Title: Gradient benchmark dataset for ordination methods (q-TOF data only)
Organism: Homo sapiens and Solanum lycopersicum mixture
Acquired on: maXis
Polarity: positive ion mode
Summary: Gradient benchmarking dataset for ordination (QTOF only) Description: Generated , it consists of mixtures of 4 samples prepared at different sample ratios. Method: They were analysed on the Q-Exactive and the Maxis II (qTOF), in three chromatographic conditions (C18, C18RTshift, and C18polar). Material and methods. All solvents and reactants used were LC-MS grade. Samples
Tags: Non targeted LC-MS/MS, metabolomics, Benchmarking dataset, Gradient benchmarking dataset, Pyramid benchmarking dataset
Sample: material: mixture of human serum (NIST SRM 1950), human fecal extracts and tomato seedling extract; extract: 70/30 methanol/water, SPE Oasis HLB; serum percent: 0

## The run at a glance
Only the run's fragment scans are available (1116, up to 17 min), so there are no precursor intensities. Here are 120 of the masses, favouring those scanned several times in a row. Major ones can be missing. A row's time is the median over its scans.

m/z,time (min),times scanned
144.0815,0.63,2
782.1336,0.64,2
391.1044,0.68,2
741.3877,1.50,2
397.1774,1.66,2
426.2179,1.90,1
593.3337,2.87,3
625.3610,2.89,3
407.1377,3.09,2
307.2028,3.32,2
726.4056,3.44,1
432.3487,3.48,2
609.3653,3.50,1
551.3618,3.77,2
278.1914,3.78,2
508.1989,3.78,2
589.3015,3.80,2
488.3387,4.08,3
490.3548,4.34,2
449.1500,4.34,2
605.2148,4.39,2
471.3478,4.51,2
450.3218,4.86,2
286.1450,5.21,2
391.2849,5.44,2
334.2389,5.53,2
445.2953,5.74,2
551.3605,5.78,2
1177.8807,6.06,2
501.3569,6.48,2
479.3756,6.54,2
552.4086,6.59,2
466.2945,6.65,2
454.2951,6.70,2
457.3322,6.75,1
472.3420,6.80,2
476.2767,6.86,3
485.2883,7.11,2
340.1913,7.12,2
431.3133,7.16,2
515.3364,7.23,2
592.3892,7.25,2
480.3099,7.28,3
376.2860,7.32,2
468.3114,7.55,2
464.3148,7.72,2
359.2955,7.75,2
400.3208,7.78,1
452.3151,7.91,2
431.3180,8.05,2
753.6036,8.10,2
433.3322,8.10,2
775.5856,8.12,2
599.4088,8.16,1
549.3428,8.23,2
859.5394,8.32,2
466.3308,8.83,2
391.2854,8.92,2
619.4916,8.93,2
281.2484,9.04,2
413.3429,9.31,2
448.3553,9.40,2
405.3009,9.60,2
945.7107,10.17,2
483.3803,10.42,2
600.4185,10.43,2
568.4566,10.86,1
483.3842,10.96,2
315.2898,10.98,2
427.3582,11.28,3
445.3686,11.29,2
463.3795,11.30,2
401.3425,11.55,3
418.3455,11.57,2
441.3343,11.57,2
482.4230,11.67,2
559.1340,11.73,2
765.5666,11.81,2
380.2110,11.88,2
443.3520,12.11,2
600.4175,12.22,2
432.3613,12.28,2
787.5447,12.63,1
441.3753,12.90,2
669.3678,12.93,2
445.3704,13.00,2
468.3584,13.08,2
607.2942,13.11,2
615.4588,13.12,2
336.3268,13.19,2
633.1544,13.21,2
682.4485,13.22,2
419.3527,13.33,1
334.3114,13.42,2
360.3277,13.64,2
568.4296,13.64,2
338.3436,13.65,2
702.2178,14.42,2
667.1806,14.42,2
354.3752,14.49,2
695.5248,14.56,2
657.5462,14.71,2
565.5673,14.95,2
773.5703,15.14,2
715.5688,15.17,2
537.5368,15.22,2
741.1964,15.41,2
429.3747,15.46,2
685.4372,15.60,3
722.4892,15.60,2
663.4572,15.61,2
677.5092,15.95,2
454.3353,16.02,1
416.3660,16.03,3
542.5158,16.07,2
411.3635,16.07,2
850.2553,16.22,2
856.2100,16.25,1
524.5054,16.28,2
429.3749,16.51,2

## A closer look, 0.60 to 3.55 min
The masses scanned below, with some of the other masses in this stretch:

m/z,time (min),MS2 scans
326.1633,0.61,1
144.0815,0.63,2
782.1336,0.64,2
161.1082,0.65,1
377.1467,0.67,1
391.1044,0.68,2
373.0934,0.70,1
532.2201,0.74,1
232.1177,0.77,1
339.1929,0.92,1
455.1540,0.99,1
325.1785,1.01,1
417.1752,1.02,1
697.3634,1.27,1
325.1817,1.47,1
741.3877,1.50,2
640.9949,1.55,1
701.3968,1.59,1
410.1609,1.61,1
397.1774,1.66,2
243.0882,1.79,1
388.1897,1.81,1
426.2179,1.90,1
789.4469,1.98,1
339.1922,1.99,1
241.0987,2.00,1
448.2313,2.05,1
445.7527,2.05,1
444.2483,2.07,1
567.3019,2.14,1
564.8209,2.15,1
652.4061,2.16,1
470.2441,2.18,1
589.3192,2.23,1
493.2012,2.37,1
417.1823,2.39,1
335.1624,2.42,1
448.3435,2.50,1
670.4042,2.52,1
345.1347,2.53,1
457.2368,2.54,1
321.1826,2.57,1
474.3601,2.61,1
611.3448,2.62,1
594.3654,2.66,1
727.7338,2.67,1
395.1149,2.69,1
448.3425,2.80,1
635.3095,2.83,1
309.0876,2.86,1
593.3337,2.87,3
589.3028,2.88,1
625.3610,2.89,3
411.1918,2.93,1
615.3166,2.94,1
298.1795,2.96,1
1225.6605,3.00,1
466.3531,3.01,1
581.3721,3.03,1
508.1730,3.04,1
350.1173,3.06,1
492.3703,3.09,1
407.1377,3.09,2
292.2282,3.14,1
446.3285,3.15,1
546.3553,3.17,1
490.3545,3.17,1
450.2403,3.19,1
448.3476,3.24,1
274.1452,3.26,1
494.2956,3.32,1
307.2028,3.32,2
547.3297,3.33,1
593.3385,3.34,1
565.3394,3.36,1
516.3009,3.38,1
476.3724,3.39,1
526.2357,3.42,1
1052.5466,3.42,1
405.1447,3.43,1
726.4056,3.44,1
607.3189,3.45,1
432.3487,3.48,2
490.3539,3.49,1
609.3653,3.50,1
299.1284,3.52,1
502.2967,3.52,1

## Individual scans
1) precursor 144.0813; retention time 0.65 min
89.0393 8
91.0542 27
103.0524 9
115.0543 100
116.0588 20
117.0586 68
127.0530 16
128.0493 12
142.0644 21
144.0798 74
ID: Composition C10H10N+; not identified further. Confidence 1.00. Likely class: Indoles and derivatives. Possibly formed in the source.
Peaks: m/z 89.0393 C7H5+ (loss of C3H5N); m/z 91.0542 C7H7+ (loss of C3H3N); m/z 115.0543 C9H7+ (loss of CH3N); m/z 128.0493 C9H6N+ (loss of CH4); m/z 144.0798 precursor

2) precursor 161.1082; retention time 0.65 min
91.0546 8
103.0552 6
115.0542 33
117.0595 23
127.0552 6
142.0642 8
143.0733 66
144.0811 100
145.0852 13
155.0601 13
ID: [M+H]+ of C10H12N2, probably Tryptamine, NCCc1c[nH]c2ccccc12. Confidence 0.82. Likely class: Indoles and derivatives.
Peaks: m/z 91.0546 C7H7+ (loss of C3H6N2); m/z 103.0552 C8H7+ (loss of C2H6N2); m/z 115.0542 C9H7+ (loss of CH6N2); m/z 143.0733 C10H9N+•; m/z 144.0811 C10H10N+ (loss of NH3)
Structure candidates for C10H12N2 [M+H]+, most likely first: Tryptamine, NCCc1c[nH]c2ccccc12: 0.82; none of these: 0.18

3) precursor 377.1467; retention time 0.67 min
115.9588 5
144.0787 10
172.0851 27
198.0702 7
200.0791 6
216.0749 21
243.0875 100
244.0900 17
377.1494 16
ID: Riboflavin, Cc1cc2nc3c(=O)[nH]c(=O)nc-3n(CC(O)C(O)C(O)CO)c2cc1C; C17H20N4O6, [M+H]+. No standard was run. Confidence 0.91. Likely class: Pteridines and derivatives.
Peaks: m/z 216.0749 C8H12N2O5+•; m/z 377.1494 precursor
Structure candidates for C17H20N4O6 [M+H]+, most likely first: Riboflavin, Cc1cc2nc3c(=O)[nH]c(=O)nc-3n(CC(O)C(O)C(O)CO)c2cc1C: 0.91; none of these: 0.09

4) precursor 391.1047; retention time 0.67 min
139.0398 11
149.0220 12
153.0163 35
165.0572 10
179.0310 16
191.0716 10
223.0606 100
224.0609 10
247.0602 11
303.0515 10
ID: Ion C19H19O9+, likely [M+H]+ of C19H18O9; structure open. A better scan would help confirm this. Confidence 0.88.
Peaks: m/z 139.0398 C7H7O3+; m/z 191.0716 C11H11O3+; m/z 223.0606 C11H11O5+ (loss of C8H8O4); m/z 247.0602 C13H11O5+ (loss of C6H8O4); m/z 303.0515 C15H11O7+ (loss of C4H8O2)

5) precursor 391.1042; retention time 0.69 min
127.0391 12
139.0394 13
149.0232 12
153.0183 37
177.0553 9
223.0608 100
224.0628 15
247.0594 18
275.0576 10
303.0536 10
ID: Ion C19H19O9+, likely [M+H]+ of C19H18O9; structure open. Confidence 0.90.
Peaks: m/z 127.0391 C6H7O3+; m/z 139.0394 C7H7O3+; m/z 149.0232 C8H5O3+; m/z 153.0183 C7H5O4+; m/z 177.0553 C10H9O3+; m/z 223.0608 C11H11O5+ (loss of C8H8O4); m/z 247.0594 C13H11O5+ (loss of C6H8O4)

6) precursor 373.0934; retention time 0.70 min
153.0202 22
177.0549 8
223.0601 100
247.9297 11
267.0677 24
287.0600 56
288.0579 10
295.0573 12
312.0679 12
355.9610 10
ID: Composition C19H17O8+; not identified further. Another ion of the same compound would help confirm this.

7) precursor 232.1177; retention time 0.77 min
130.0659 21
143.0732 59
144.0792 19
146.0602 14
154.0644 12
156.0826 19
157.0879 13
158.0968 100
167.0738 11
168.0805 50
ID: Low-mass fragments fit 158.0968 C11H12N+, 130.0659 C9H8N+. Possible markers: 130.0659 (indole methylene).

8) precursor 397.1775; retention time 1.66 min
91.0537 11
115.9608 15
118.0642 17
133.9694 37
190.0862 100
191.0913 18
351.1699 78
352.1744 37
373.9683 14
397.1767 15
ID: Tentatively Benazeprilat, O=C(O)CN1C(=O)C(NC(CCc2ccccc2)C(=O)O)CCc2ccccc21 or a related isomer (C22H24N2O5, [M+H]+). Confidence 0.65. Likely class: Carboxylic acids and derivatives.
Peaks: m/z 91.0537 C7H7+; m/z 190.0862 C11H12NO2+; m/z 351.1699 C21H23N2O3+ (loss of CH2O2); m/z 397.1767 precursor

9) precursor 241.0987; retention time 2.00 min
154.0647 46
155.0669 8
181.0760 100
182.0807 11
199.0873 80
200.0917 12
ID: Ion C14H13N2O2+, likely [M+H]+ of C14H12N2O2; structure open. Confidence 1.00.
Peaks: m/z 154.0647 C11H8N+ (loss of C3H5NO2); m/z 181.0760 C12H9N2+ (loss of C2H4O2); m/z 199.0873 C12H11N2O+ (loss of C2H2O)

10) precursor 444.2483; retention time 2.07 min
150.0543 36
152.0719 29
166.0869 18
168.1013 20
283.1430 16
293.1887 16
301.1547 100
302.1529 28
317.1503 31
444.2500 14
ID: Unassigned.

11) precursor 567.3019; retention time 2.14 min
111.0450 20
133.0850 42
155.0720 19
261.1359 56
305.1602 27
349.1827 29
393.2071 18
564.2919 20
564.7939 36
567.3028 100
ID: Low-mass fragments fit 111.0450 C6H7O2+.

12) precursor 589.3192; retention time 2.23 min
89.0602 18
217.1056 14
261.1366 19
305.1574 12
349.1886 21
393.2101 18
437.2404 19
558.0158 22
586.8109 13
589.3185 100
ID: Low-mass fragments fit 89.0602 C4H9O2+. Possible markers: 89.0602 (polyethylene glycol unit).

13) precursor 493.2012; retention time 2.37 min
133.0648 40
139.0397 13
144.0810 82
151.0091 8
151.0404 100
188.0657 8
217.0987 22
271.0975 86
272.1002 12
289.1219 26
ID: Low-mass fragments fit 144.0810 C10H10N+, 139.0397 C7H7O3+.

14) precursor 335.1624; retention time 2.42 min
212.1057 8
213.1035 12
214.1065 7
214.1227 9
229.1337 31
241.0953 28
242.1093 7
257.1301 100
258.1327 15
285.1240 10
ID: Ion C17H23N2O5+, likely [M+H]+ of C17H22N2O5; structure open. Confidence 0.90.
Peaks: m/z 213.1035 C13H13N2O+ (loss of C4H10O4); m/z 214.1065 C10H16NO4+ (loss of C7H7NO); m/z 214.1227 C14H16NO+ (loss of C3H7NO4); m/z 229.1337 C14H17N2O+ (loss of C3H6O4); m/z 241.0953 C11H15NO5+•; m/z 257.1301 C15H17N2O2+ (loss of C2H6O3); m/z 285.1240 C16H17N2O3+

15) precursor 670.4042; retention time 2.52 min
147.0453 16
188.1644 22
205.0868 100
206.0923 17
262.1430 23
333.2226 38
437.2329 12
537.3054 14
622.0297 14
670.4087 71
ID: Best ion formula, uncertain: C37H56N3O8+. Confidence 0.59.
Peaks: m/z 188.1644 C10H22NO2+; m/z 205.0868 C12H13O3+; m/z 262.1430 C15H20NO3+; m/z 333.2226 C24H29O+; m/z 437.2329 C27H33O5+; m/z 537.3054 C27H43N3O8+•; m/z 670.4087 precursor

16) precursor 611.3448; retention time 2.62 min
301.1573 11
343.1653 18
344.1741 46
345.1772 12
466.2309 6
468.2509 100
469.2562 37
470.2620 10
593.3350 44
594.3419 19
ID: Ion C33H47N4O7+, likely [M+H]+ of C33H46N4O7; structure open. Confidence 0.97. Likely class: Tetrapyrroles and derivatives.
Peaks: m/z 301.1573 C20H19N3+•; m/z 343.1653 C19H23N2O4+; m/z 344.1741 C19H24N2O4+•; m/z 468.2509 C26H34N3O5+ (loss of C7H13NO2); m/z 593.3350 C33H45N4O6+ (loss of H2O); m/z 594.3419 C33H46N4O6+•
Structure candidates for C33H46N4O7 [M+H]+, most likely first: CCC1C(C=C2NC(Cc3[nH]c(CC4NC(=O)C(C(C)O)=C4C)c(C)c3CCC(=O)O)=C(CCC(=O)O)C2C)NC(=O)C1C: 0.06; CC=C1C(O)NC(Cc2[nH]c(C=c3[nH]c(=C(O)C4NC(=O)C(C)C4CC)c(C)c3CCC(=O)O)c(CCC(=O)O)c2C)C1C: 0.06; none of these: 0.88

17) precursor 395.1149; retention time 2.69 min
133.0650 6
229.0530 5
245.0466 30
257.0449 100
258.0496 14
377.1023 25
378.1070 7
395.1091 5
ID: Ion C22H19O7+, likely [M+H]+ of C22H18O7; structure open. Confidence 0.99.
Peaks: m/z 133.0650 C9H9O+; m/z 257.0449 C14H9O5+ (loss of C8H10O2); m/z 377.1023 C22H17O6+ (loss of H2O); m/z 395.1091 precursor

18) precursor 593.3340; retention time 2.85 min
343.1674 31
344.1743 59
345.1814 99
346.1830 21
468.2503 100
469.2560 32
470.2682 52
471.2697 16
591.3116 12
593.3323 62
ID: Ion C33H45N4O6+, likely [M+H]+ of C33H44N4O6; structure open. Confidence 0.84.
Peaks: m/z 343.1674 C19H23N2O4+; m/z 345.1814 C19H25N2O4+; m/z 468.2503 C26H34N3O5+ (loss of C7H11NO); m/z 593.3323 precursor
Structure candidates for C33H44N4O6 [M+H]+, most likely first: CCC1=C(C)C(=O)NC1CC1=NC(=Cc2[nH]c(CC3NC(=O)C(CC)C3C)c(C)c2CCC(=O)O)C(CCC(=O)O)=C1C (in silico): 0.12; CCC=C(C)C(Cc1[nH]c(C=C2N=C(CC3NC(=O)C(C)=C3CC)C(C)=C2CCC(=O)O)c(CCC(=O)O)c1C)NC=O: 0.04; none of these: 0.84

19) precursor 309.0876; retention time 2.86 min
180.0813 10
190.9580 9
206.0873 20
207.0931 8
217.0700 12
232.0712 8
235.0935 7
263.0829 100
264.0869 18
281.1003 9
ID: Best ion formula, uncertain: C17H13N2O4+. Confidence 0.66.
Peaks: m/z 180.0813 C13H10N+ (loss of C4H3NO4); m/z 263.0829 C16H11N2O2+ (loss of CH2O2)
Structure candidates for C17H12N2O4 [M+H]+, most likely first: Flazin, O=C(O)c1cc2c([nH]c3ccccc32)c(-c2ccc(CO)o2)n1: 0.47; O=C(O)CN1C(=O)c2ccccc2N2C(=O)c3ccccc3C12: 0.04; none of these: 0.49

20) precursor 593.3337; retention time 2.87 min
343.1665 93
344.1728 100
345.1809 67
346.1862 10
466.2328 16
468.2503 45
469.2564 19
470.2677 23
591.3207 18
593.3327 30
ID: Ion C33H45N4O6+, likely [M+H]+ of C33H44N4O6; structure open. Confidence 0.86.
Peaks: m/z 343.1665 C19H23N2O4+; m/z 344.1728 C19H24N2O4+•; m/z 345.1809 C19H25N2O4+; m/z 466.2328 C26H32N3O5+ (loss of C7H13NO); m/z 468.2503 C26H34N3O5+ (loss of C7H11NO); m/z 593.3327 precursor
Structure candidates for C33H44N4O6 [M+H]+, most likely first: CCC1=C(C)C(=O)NC1CC1=NC(=Cc2[nH]c(CC3NC(=O)C(CC)C3C)c(C)c2CCC(=O)O)C(CCC(=O)O)=C1C (in silico): 0.12; CCC=C(C)C(Cc1[nH]c(C=C2N=C(CC3NC(=O)C(C)=C3CC)C(C)=C2CCC(=O)O)c(CCC(=O)O)c1C)NC=O: 0.04; none of these: 0.84

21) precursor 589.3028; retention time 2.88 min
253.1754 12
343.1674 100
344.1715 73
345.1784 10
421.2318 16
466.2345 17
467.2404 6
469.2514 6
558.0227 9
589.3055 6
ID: [M+H]+ of C33H40N4O6; best candidate, uncertain: C=CC1=C(C)C(CC2=NC(=Cc3[nH]c(CC4NC(=O)C(C)=C4CC)c(C)c3CCC(=O)O)C(CCC(=O)O)=C2C)NC1=O. Confidence 0.52. Likely class: Tetrapyrroles and derivatives.
Peaks: m/z 253.1754 C10H25N2O5+; m/z 343.1674 C19H23N2O4+; m/z 344.1715 C14H24N4O6+•; m/z 345.1784 C14H25N4O6+; m/z 421.2318 C22H33N2O6+ (loss of C11H8N2); m/z 466.2345 C26H32N3O5+ (loss of C7H9NO); m/z 469.2514 C30H33N2O3+ (loss of C3H8N2O3); m/z 589.3055 precursor
Structure candidates for C33H40N4O6 [M+H]+, most likely first: C=CC1=C(C)C(CC2=NC(=Cc3[nH]c(CC4NC(=O)C(C)=C4CC)c(C)c3CCC(=O)O)C(CCC(=O)O)=C2C)NC1=O: 0.52; none of these: 0.48

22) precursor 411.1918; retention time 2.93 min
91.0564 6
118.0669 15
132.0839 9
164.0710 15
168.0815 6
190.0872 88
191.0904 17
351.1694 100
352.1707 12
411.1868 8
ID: Ion C23H27N2O5+, likely [M+H]+ of C23H26N2O5; structure open. Confidence 0.97.
Peaks: m/z 164.0710 C9H10NO2+; m/z 168.0815 C12H10N+; m/z 190.0872 C11H12NO2+; m/z 351.1694 C21H23N2O3+ (loss of C2H4O2)
Structure candidates for C23H26N2O5 [M+H]+, most likely first: COC(=O)C(CCc1ccccc1)NC1CCc2ccccc2N(CC(=O)O)C1=O (in silico): 0.13; O=C(O)CN1C(=O)C(NC(CCCc2ccccc2)C(=O)O)CCc2ccccc21 (in silico): 0.04; none of these: 0.83

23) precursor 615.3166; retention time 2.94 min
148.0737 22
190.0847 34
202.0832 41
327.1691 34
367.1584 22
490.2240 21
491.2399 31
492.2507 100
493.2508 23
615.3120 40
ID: Appears at about the same time as scan 18, and the two masses fit one molecule, C33H44N4O6, as [M+H]+ there and [M+Na]+ here. The ion is then C33H44N4NaO6+.
Peaks: m/z 148.0737 C7H11NNaO+; m/z 190.0847 C9H13NNaO2+; m/z 367.1584 C14H24N4NaO6+; m/z 490.2240 C29H32NO6+ (loss of C4H12N3Na); m/z 491.2399 C28H36NaO6+ (loss of C5H8N4); m/z 493.2508 C32H33N2O3+; m/z 615.3120 precursor
Structure candidates for C33H44N4O6 [M+Na]+, most likely first: Urobilinogen, CCC1=C(C)C(Cc2[nH]c(Cc3[nH]c(CC4NC(=O)C(C)=C4CC)c(C)c3CCC(=O)O)c(CCC(=O)O)c2C)NC1=O: 0.52; CCC1=C(C)C(Cc2[nH]c(Cc3[nH]c(CC4NC(=O)C(CC)=C4C)c(C)c3CCC(=O)O)c(CCC(=O)O)c2C)NC1=O: 0.07; none of these: 0.41

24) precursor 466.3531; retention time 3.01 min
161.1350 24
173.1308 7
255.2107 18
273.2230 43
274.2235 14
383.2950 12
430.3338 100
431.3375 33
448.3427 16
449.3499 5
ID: Ion C27H48NO5+, likely [M+H]+ of C27H47NO5; structure open. Confidence 0.95. Likely class: Steroids and steroid derivatives.
Peaks: m/z 255.2107 C19H27+; m/z 273.2230 C19H29O+ (loss of C8H19NO4); m/z 383.2950 C26H39O2+; m/z 430.3338 C27H44NO3+ (loss of 2 H2O); m/z 448.3427 C27H46NO4+ (loss of H2O)

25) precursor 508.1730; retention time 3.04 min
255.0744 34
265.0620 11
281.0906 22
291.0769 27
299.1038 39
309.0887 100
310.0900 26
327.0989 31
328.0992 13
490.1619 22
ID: Ion C26H26N3O8+, likely [M+H]+ of C26H25N3O8; structure open. Confidence 0.95.
Peaks: m/z 255.0744 C11H13NO6+•; m/z 265.0620 C15H9N2O3+; m/z 281.0906 C13H15NO6+•; m/z 291.0769 C17H11N2O3+; m/z 299.1038 C16H15N2O4+; m/z 309.0887 C17H13N2O4+ (loss of C9H13NO4); m/z 327.0989 C17H15N2O5+ (loss of C9H11NO3); m/z 328.0992 C21H14NO3+ (loss of C5H12N2O5); m/z 490.1619 C26H24N3O7+ (loss of H2O)

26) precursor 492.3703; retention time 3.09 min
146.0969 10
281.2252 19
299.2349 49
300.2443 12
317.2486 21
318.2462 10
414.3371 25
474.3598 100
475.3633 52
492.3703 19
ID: Best ion formula, uncertain: C29H50NO5+. Confidence 0.85.
Peaks: m/z 146.0969 C10H12N+; m/z 300.2443 C21H32O+•; m/z 317.2486 C21H33O2+ (loss of C8H17NO3); m/z 414.3371 C27H44NO2+ (loss of C2H6O3); m/z 474.3598 C29H48NO4+ (loss of H2O); m/z 492.3703 precursor

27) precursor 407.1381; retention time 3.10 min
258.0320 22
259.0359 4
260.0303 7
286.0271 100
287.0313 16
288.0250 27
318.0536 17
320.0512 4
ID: Amlodipine metabolite M9, CCOC(=O)c1c(COCCN)nc(C)c(C(=O)OC)c1-c1ccccc1Cl; C20H23ClN2O5, [M+H]+. No standard was run. Much of the strong signal is not assigned to this ion.

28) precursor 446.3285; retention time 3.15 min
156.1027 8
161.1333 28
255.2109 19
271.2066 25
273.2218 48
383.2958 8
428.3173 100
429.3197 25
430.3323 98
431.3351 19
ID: Composition C27H44NO4+; not identified further. Confidence 1.00. Likely class: Steroids and steroid derivatives.
Peaks: m/z 156.1027 C8H14NO2+; m/z 161.1333 C12H17+; m/z 255.2109 C19H27+ (loss of C8H17NO4); m/z 271.2066 C19H27O+ (loss of C8H17NO3); m/z 273.2218 C19H29O+ (loss of C8H15NO3); m/z 383.2958 C26H39O2+ (loss of CH5NO2); m/z 428.3173 C27H42NO3+ (loss of H2O)

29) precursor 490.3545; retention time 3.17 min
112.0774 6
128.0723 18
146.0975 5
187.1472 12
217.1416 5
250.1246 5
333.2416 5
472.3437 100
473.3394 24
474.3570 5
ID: Best ion formula, uncertain: C29H48NO5+. Confidence 0.79.
Peaks: m/z 146.0975 C10H12N+; m/z 333.2416 C21H33O3+ (loss of C8H15NO2); m/z 472.3437 C29H46NO4+ (loss of H2O)

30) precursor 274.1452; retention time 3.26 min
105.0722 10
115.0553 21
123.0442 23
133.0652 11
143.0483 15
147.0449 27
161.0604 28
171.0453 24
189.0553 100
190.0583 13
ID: Composition C16H20NO3+; not identified further. Confidence 1.00.
Peaks: m/z 115.0553 C9H7+ (loss of C7H13NO3); m/z 123.0442 C7H7O2+ (loss of C9H13NO); m/z 133.0652 C9H9O+ (loss of C7H11NO2); m/z 147.0449 C9H7O2+ (loss of C7H13NO); m/z 161.0604 C10H9O2+ (loss of C6H11NO); m/z 171.0453 C11H7O2+ (loss of C5H13NO); m/z 189.0553 C11H9O3+ (loss of C5H11N)

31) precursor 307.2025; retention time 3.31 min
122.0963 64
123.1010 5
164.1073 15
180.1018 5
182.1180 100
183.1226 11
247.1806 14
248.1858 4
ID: Best ion formula, uncertain: C17H27N2O3+. Confidence 0.51.
Peaks: m/z 122.0963 C8H12N+ (loss of C9H15NO3); m/z 164.1073 C10H14NO+ (loss of C7H13NO2); m/z 180.1018 C10H14NO2+ (loss of C7H13NO); m/z 182.1180 C10H16NO2+ (loss of C7H11NO); m/z 247.1806 C15H23N2O+ (loss of C2H4O2)

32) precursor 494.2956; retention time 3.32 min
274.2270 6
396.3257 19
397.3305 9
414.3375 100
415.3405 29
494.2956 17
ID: Ion C27H44NO5S+, likely [M+H]+ of C27H43NO5S; structure open. Confidence 0.78.
Peaks: m/z 396.3257 C27H42NO+ (loss of H2O4S); m/z 414.3375 C27H44NO2+ (loss of SO3); m/z 494.2956 precursor

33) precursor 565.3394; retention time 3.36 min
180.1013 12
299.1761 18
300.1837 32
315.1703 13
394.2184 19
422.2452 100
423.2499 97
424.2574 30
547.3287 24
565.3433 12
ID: Neutral losses: H2O to 547.3287.

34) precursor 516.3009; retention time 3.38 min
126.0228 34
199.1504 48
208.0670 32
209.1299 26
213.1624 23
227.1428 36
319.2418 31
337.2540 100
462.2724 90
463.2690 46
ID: [M+H]+ of C26H45NO7S; probably Taurocholic acid, CC(CCC(=O)NCCS(=O)(=O)O)C1CCC2C3C(O)CC4CC(O)CCC4(C)C3CC(O)C12C or a near isomer.

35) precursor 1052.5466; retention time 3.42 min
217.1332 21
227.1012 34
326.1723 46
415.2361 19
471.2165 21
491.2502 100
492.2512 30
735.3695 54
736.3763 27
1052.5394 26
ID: Tentatively CC(NC(=O)C(NC(=O)C(N)Cc1ccccc1)C(C)C)C(=O)N1CCCC1C(=O)NC(Cc1ccccc1)C(=O)N1CCCC1C(=O)NC(CCC(=O)O)C(=O)NC(C(=O)NC(Cc1ccccc1)C(=O)O)C(C)C or a related isomer (C55H73N9O12, [M+H]+). Confidence 0.62. Likely class: Carboxylic acids and derivatives.
Peaks: m/z 217.1332 C13H17N2O+; m/z 1052.5394 precursor

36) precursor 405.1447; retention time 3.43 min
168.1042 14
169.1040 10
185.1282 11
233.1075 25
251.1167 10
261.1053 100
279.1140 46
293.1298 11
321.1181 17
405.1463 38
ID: Unknown.

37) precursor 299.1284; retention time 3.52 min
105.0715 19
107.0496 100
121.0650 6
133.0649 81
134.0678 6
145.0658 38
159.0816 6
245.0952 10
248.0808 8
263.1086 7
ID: Level 3: C18H18O4 | [M+H]+ | Enterolactone or isomer | O=C1OCC(Cc2cccc(O)c2)C1Cc1cccc(O)c1.
Peaks: m/z 107.0496 C7H7O+ (loss of C11H12O3); m/z 121.0650 C8H9O+ (loss of C10H10O3); m/z 133.0649 C9H9O+ (loss of C9H10O3); m/z 145.0658 C10H9O+ (loss of C8H10O3); m/z 159.0816 C11H11O+ (loss of C7H8O3); m/z 245.0952 C18H13O+ (loss of 3 H2O); m/z 263.1086 C18H15O2+ (loss of 2 H2O)

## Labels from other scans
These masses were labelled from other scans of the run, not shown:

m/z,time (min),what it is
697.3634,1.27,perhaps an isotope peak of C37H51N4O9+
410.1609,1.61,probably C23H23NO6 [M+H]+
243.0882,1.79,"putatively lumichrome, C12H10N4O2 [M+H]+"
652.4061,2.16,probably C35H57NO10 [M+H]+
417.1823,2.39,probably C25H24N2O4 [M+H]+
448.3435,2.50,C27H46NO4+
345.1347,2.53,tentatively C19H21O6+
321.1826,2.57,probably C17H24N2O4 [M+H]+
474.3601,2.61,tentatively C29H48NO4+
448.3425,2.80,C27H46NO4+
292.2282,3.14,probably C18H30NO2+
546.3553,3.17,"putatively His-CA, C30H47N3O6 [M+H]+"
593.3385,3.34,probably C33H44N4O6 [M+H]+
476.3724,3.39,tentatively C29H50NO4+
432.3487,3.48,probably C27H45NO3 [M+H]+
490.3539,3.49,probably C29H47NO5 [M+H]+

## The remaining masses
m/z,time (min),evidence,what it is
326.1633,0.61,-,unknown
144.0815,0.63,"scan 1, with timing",probably [M+H-NH3]+ of the molecule that gives 161.1082 (likely Tryptamine)
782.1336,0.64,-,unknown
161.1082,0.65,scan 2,"likely Tryptamine, C10H12N2 [M+H]+"
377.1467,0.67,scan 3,"Riboflavin, C17H20N4O6 [M+H]+"
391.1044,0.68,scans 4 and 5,probably C19H18O9 [M+H]+
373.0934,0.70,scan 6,probably C19H17O8+
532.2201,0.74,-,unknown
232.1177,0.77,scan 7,unknown
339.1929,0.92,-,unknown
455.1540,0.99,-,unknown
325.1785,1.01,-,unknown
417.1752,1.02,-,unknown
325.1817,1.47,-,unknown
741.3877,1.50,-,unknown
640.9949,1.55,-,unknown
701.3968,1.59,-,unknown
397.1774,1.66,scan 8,"tentatively Benazeprilat or an isomer, C22H24N2O5 [M+H]+"
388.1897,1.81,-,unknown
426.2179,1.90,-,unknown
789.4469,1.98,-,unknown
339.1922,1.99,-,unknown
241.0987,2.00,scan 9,probably C14H12N2O2 [M+H]+
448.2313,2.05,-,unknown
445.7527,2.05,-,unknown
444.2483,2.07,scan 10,unknown
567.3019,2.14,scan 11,unknown
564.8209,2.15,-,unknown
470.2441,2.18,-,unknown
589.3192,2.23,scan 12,unknown
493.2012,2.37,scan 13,unknown
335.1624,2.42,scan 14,probably C17H22N2O5 [M+H]+
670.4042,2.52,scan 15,tentatively C37H56N3O8+
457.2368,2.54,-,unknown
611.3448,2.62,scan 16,probably C33H46N4O7 [M+H]+
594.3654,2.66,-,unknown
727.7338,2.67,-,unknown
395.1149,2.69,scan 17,probably C22H18O7 [M+H]+
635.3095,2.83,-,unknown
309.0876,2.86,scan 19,tentatively C17H13N2O4+
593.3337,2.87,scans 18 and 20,probably C33H44N4O6 [M+H]+
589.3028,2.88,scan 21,"tentatively C=CC1=C(C)C(CC2=NC(=Cc3[nH]c(CC4NC(=O)C(C)=C4CC)c(C)c3CCC(=O)O)C(CCC(=O)O)=C2C)NC1=O, C33H40N4O6 [M+H]+"
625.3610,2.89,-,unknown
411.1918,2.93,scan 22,probably C23H26N2O5 [M+H]+
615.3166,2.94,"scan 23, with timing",probably [M+Na]+ of the molecule that gives 593.3337 (C33H44N4O6)
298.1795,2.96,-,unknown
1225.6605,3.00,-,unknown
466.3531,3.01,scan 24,probably C27H47NO5 [M+H]+
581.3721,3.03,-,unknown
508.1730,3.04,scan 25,probably C26H25N3O8 [M+H]+
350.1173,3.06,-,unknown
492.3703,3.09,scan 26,tentatively C29H50NO5+
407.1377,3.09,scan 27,"likely Amlodipine metabolite M9, C20H23ClN2O5 [M+H]+ (the spectrum may be mixed)"
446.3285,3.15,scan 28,C27H44NO4+
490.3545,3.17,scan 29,tentatively C29H48NO5+
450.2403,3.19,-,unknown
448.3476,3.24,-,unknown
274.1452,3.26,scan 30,C16H20NO3+
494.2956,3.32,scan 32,probably C27H43NO5S [M+H]+
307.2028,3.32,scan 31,tentatively C17H27N2O3+
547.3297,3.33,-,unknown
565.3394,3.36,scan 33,unknown
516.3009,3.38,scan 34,"likely Taurocholic acid or an isomer, C26H45NO7S [M+H]+"
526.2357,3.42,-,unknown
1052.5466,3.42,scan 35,"tentatively CC(NC(=O)C(NC(=O)C(N)Cc1ccccc1)C(C)C)C(=O)N1CCCC1C(=O)NC(Cc1ccccc1)C(=O)N1CCCC1C(=O)NC(CCC(=O)O)C(=O)NC(C(=O)NC(Cc1ccccc1)C(=O)O)C(C)C or an isomer, C55H73N9O12 [M+H]+"
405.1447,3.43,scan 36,unknown
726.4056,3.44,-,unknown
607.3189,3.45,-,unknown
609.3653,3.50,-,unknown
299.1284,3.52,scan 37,"tentatively Enterolactone or an isomer, C18H18O4 [M+H]+"
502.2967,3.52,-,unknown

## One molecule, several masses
- At 0.65 min, 2 masses probably come from one molecule, likely Tryptamine (C10H12N2): 161.1082 [M+H]+ and 144.0815 [M+H-NH3]+.
- At 2.87 min, 2 masses probably come from one molecule, C33H44N4O6: 593.3337 [M+H]+ and 615.3166 [M+Na]+.